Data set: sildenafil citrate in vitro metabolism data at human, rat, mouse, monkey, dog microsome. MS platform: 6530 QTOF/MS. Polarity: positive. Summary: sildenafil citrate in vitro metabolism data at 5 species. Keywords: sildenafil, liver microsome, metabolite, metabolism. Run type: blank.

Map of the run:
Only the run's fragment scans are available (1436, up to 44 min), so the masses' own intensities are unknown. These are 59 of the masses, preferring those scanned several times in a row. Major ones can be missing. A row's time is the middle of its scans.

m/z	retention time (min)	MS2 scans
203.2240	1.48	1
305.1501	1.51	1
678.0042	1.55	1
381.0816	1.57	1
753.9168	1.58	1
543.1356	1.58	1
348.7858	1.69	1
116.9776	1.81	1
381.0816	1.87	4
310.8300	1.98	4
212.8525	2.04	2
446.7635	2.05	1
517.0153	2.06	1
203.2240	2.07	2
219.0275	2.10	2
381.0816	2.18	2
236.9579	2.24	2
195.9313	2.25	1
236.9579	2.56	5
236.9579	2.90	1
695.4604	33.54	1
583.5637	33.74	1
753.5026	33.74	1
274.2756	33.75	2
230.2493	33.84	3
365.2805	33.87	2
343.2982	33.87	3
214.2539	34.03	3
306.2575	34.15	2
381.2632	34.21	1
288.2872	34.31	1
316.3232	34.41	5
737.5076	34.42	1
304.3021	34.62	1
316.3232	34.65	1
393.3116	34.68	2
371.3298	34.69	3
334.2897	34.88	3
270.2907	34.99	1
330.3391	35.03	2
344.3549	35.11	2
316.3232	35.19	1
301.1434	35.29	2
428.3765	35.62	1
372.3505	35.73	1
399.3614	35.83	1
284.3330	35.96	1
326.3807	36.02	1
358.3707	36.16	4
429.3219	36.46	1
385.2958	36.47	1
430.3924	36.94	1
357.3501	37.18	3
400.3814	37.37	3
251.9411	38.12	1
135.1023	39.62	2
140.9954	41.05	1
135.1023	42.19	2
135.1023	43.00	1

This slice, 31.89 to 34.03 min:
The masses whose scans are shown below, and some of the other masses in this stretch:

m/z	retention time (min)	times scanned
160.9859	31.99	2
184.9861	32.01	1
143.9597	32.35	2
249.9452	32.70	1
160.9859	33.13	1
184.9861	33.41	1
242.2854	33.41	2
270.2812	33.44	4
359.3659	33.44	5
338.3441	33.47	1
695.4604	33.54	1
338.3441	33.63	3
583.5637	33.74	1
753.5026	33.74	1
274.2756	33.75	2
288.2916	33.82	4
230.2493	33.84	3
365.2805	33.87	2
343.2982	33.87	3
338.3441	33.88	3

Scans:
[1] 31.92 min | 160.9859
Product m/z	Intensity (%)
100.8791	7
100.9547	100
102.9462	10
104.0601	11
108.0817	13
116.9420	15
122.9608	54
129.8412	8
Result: Likely inorganic or metal-containing ion. Confidence 0.65.

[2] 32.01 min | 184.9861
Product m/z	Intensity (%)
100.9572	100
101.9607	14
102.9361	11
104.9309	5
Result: Likely inorganic or metal-containing ion. Confidence 0.80.

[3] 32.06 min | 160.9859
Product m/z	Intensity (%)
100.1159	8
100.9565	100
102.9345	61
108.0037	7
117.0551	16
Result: Likely inorganic or metal-containing ion. Confidence 0.65.

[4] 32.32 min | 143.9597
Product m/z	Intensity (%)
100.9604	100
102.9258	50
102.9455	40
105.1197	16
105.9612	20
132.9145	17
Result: Likely inorganic or metal-containing ion. Confidence 0.65.

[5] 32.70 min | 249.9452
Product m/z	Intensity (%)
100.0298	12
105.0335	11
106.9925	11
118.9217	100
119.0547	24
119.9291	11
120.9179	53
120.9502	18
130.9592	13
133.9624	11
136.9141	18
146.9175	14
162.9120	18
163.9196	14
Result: Likely inorganic or metal-containing ion. Confidence 0.65.

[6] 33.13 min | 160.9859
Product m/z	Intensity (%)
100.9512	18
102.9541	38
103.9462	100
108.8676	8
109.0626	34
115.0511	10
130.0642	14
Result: Likely inorganic or metal-containing ion. Confidence 0.65.

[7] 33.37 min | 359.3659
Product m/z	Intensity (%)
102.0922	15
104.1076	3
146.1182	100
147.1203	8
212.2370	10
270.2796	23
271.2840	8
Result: Ranked ion formulas (unconfirmed): C21H47N2O2+ 0.17.

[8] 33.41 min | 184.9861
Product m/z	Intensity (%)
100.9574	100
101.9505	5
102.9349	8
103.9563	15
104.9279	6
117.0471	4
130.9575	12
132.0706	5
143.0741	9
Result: Likely inorganic or metal-containing ion. Confidence 0.80.

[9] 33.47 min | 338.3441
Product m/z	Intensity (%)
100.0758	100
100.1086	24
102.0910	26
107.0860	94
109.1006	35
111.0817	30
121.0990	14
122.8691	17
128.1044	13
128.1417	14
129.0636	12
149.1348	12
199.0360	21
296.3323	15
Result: Mass differences fit C2H2O to 296.3323.

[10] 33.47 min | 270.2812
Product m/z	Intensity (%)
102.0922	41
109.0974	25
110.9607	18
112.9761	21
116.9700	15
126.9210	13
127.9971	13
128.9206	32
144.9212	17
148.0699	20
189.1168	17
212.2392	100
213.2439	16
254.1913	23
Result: Unknown.

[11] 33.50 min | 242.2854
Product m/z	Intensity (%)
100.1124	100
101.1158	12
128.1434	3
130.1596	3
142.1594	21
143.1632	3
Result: [M]+ of C16H36N; best candidate, uncertain: Tetrabutylammonium, CCCC[N+](CCCC)(CCCC)CCCC. Confidence 0.59.
Peak formulas, by exact mass: 142.1594 = C9H20N+ | 100.1124 = C6H14N+
Ranked candidates for C16H36N [M]+: Tetrabutylammonium, CCCC[N+](CCCC)(CCCC)CCCC, p=59% | none of these, p=41%

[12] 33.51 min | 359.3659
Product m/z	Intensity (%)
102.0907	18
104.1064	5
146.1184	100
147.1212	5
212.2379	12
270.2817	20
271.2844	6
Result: Ranked ion formulas (unconfirmed): C21H47N2O2+ 0.11.

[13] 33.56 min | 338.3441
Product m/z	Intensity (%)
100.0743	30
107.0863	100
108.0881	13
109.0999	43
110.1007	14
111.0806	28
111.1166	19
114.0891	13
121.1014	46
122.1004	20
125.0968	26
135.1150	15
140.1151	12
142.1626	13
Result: No annotation.

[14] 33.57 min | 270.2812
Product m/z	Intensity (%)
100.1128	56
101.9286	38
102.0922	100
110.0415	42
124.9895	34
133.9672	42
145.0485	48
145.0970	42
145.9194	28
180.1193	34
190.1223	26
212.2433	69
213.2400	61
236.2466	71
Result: Unassigned.

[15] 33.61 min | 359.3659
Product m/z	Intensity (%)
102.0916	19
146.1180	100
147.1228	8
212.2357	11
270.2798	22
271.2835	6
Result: Ranked ion formulas (unconfirmed): C21H47N2O2+ 0.14.

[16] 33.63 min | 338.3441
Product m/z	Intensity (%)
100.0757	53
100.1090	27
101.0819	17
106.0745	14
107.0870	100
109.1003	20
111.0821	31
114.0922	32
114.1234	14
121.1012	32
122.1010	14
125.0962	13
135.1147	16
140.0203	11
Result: No confident match or formula.

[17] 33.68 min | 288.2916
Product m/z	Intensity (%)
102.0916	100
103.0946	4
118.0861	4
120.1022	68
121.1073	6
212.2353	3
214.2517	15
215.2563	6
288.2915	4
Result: C17H38NO2+; most likely C17H38NO2 as [M]+. No structure assigned. Confidence 0.96.
Peak formulas, by exact mass: 288.2915 = precursor | 120.1022 = C5H14NO2+ | 118.0861 = C5H12NO2+ | 102.0916 = C5H12NO+
Ranked candidates for C17H38NO2 [M]+: dodecyl-bis(2-hydroxyethyl)-methylazanium, CCCCCCCCCCCC[N+](C)(CCO)CCO, p=24% | 2,3-dihydroxypropyl-dodecyl-dimethylazanium, CCCCCCCCCCCC[N+](C)(C)CC(O)CO, p=16% | none of these, p=60%

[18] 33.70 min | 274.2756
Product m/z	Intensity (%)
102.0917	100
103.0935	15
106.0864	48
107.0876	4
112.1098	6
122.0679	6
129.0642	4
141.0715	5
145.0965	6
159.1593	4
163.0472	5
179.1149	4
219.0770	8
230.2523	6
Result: The ion is C16H36NO2+. Confidence 0.99.
Peak formulas, by exact mass: 106.0864 = C4H12NO2+ | 102.0917 = C5H12NO+

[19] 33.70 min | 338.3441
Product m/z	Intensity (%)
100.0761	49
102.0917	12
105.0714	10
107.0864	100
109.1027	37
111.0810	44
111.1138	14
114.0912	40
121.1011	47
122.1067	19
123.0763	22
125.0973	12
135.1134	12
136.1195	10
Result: Tentative composition C22H44NO+. Confidence 0.68.
Peak formulas, by exact mass: 125.0973 = C8H13O+ | 121.1011 = C9H13+ | 114.0912 = C6H12NO+ | 111.0810 = C7H11O+ | 107.0864 = C8H11+ | 102.0917 = C5H12NO+ | 100.0761 = C5H10NO+

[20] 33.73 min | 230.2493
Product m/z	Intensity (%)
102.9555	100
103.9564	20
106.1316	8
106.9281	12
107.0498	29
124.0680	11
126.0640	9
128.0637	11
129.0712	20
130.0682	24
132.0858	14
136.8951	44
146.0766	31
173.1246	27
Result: Unknown.

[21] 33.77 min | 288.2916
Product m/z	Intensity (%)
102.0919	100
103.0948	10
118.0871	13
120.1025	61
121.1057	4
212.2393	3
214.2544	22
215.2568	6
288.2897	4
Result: C17H38NO2+; most likely C17H38NO2 as [M]+. No structure assigned. Confidence 0.96.
Peak formulas, by exact mass: 288.2897 = precursor | 214.2544 = C14H32N+ | 120.1025 = C5H14NO2+ | 118.0871 = C5H12NO2+ | 102.0919 = C5H12NO+
Ranked candidates for C17H38NO2 [M]+: dodecyl-bis(2-hydroxyethyl)-methylazanium, CCCCCCCCCCCC[N+](C)(CCO)CCO, p=24% | 2,3-dihydroxypropyl-dodecyl-dimethylazanium, CCCCCCCCCCCC[N+](C)(C)CC(O)CO, p=16% | none of these, p=60%

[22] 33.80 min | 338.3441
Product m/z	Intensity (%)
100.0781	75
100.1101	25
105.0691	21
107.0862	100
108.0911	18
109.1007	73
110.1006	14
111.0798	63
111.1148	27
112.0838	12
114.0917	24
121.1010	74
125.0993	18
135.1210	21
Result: Tentative composition C22H44NO+.

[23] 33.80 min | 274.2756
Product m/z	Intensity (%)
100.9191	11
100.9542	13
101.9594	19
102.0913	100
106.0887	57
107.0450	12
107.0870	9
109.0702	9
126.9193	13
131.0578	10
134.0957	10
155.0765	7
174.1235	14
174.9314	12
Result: The ion is C16H36NO2+. Much of the strong signal is not assigned to this ion.

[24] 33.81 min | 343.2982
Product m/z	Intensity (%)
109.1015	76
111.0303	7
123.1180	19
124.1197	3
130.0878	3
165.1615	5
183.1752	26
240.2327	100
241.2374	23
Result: The ion is C19H39N2O3+. Confidence 1.00.
Peak formulas, by exact mass: 240.2327 = C15H30NO+ | 183.1752 = C12H23O+ | 123.1180 = C9H15+ | 109.1015 = C8H13+

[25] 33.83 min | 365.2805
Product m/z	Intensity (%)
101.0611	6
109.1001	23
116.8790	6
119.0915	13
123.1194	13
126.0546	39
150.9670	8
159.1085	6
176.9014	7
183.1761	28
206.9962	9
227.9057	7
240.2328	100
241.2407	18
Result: [M+Na]+ of C19H38N2O3; probably Lauramidopropyl betaine, CCCCCCCCCCCC(=O)NCCC[N+](C)(C)CC(=O)[O-] or a near isomer. This ion alone may not settle the call. Confidence 0.78.
Peak formulas, by exact mass: 240.2328 = C15H30NO+ | 126.0546 = C6H8NO2+ | 101.0611 = C5H9O2+

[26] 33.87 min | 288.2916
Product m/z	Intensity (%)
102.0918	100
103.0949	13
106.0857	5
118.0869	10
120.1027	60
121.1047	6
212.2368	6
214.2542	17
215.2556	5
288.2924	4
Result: C17H38NO2+; most likely C17H38NO2 as [M]+. No structure assigned. Confidence 0.95.
Peak formulas, by exact mass: 288.2924 = precursor | 214.2542 = C14H32N+ | 120.1027 = C5H14NO2+ | 118.0869 = C5H12NO2+ | 106.0857 = C4H12NO2+ | 102.0918 = C5H12NO+
Ranked candidates for C17H38NO2 [M]+: dodecyl-bis(2-hydroxyethyl)-methylazanium, CCCCCCCCCCCC[N+](C)(CCO)CCO, p=24% | 2,3-dihydroxypropyl-dodecyl-dimethylazanium, CCCCCCCCCCCC[N+](C)(C)CC(O)CO, p=16% | none of these, p=60%

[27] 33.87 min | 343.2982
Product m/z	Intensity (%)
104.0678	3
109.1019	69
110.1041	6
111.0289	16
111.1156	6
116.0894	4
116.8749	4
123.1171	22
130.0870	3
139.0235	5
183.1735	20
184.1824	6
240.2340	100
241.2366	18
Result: Appears at about the same time as scan 25, and the two masses fit one molecule, C19H38N2O3, as [M+Na]+ there and [M+H]+ here. The ion is then C19H39N2O3+.
Peak formulas, by exact mass: 240.2340 = C15H30NO+ | 123.1171 = C9H15+ | 109.1019 = C8H13+

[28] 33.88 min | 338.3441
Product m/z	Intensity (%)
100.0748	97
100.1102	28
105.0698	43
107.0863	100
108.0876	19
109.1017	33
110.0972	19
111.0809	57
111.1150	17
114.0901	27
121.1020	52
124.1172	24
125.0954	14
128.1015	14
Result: Not annotated.

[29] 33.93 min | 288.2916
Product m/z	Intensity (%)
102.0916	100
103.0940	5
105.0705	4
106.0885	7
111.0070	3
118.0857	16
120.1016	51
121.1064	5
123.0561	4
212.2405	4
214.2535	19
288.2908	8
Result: C17H38NO2+; most likely C17H37NO2 as [M+H]+. No structure assigned. This scan alone may not settle the call. Confidence 0.83.
Peak formulas, by exact mass: 288.2908 = precursor | 214.2535 = C14H32N+ | 120.1016 = C5H14NO2+ | 118.0857 = C5H12NO2+ | 102.0916 = C5H12NO+
Ranked candidates for C17H34O2 [M+NH4]+: Methyl hexadecanoate, CCCCCCCCCCCCCCCC(=O)OC, p=19% | FA 17:0, CCCCCCCCCCCCCCCCC(=O)O, p=11% | none of these, p=70%

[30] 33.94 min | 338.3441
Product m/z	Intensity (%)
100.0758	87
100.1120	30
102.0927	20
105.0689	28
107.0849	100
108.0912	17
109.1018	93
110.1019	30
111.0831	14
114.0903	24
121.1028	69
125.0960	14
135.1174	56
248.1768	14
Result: Unknown.

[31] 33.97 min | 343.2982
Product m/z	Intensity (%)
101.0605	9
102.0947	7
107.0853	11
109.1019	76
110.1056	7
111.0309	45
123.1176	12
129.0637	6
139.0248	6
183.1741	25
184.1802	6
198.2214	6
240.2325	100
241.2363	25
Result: Elutes with scan 25, and together they fit one molecule, C19H38N2O3, as [M+Na]+ there and [M+H]+ here. The ion is then C19H39N2O3+.
Peak formulas, by exact mass: 240.2325 = C15H30NO+ | 183.1741 = C12H23O+ | 123.1176 = C9H15+ | 111.0309 = C5H5NO2+• | 109.1019 = C8H13+ | 107.0853 = C8H11+ | 101.0605 = C5H9O2+

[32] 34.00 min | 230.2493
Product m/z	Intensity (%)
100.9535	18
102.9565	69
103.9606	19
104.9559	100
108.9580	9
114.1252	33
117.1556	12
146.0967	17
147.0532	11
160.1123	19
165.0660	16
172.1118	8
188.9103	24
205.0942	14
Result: No annotation.

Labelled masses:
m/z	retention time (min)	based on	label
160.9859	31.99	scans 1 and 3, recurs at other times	probably an inorganic or metal-containing ion (perhaps background, or a peak's tail)
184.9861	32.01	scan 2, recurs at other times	probably an inorganic or metal-containing ion (perhaps background, or a peak's tail)
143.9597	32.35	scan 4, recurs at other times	probably an inorganic or metal-containing ion (perhaps background, or a peak's tail)
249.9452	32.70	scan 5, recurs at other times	probably an inorganic or metal-containing ion (perhaps background, or a peak's tail)
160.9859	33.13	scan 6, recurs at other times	probably an inorganic or metal-containing ion (perhaps background, or a peak's tail)
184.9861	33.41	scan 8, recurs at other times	probably an inorganic or metal-containing ion (perhaps background, or a peak's tail)
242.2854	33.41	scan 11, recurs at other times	tentatively Tetrabutylammonium, C16H36N [M]+, usually a lab contaminant (perhaps background, or a peak's tail)
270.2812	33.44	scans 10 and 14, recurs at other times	unassigned (perhaps background, or a peak's tail)
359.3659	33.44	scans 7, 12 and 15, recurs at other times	unassigned (perhaps background, or a peak's tail)
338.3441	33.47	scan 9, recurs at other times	unassigned (perhaps background, or a peak's tail)
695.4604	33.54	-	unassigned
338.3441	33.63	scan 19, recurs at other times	tentatively C22H44NO+ (perhaps background, or a peak's tail)
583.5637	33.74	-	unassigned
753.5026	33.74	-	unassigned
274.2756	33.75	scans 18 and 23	C16H36NO2+
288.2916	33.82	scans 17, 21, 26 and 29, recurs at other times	probably C17H38NO2 [M]+ (perhaps background, or a peak's tail)
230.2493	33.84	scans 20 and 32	unassigned
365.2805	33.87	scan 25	likely Lauramidopropyl betaine or an isomer, C19H38N2O3 [M+Na]+, usually a lab contaminant
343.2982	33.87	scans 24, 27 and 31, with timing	probably [M+H]+ of the molecule that gives 365.2805 (likely Lauramidopropyl betaine or an isomer), usually a lab contaminant
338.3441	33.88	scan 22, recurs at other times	tentatively C22H44NO+ (perhaps background, or a peak's tail)

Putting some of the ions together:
- At 33.87 min, 2 masses probably come from one molecule, likely Lauramidopropyl betaine or an isomer (C19H38N2O3), usually a lab contaminant: 365.2805 [M+Na]+ and 343.2982 [M+H]+.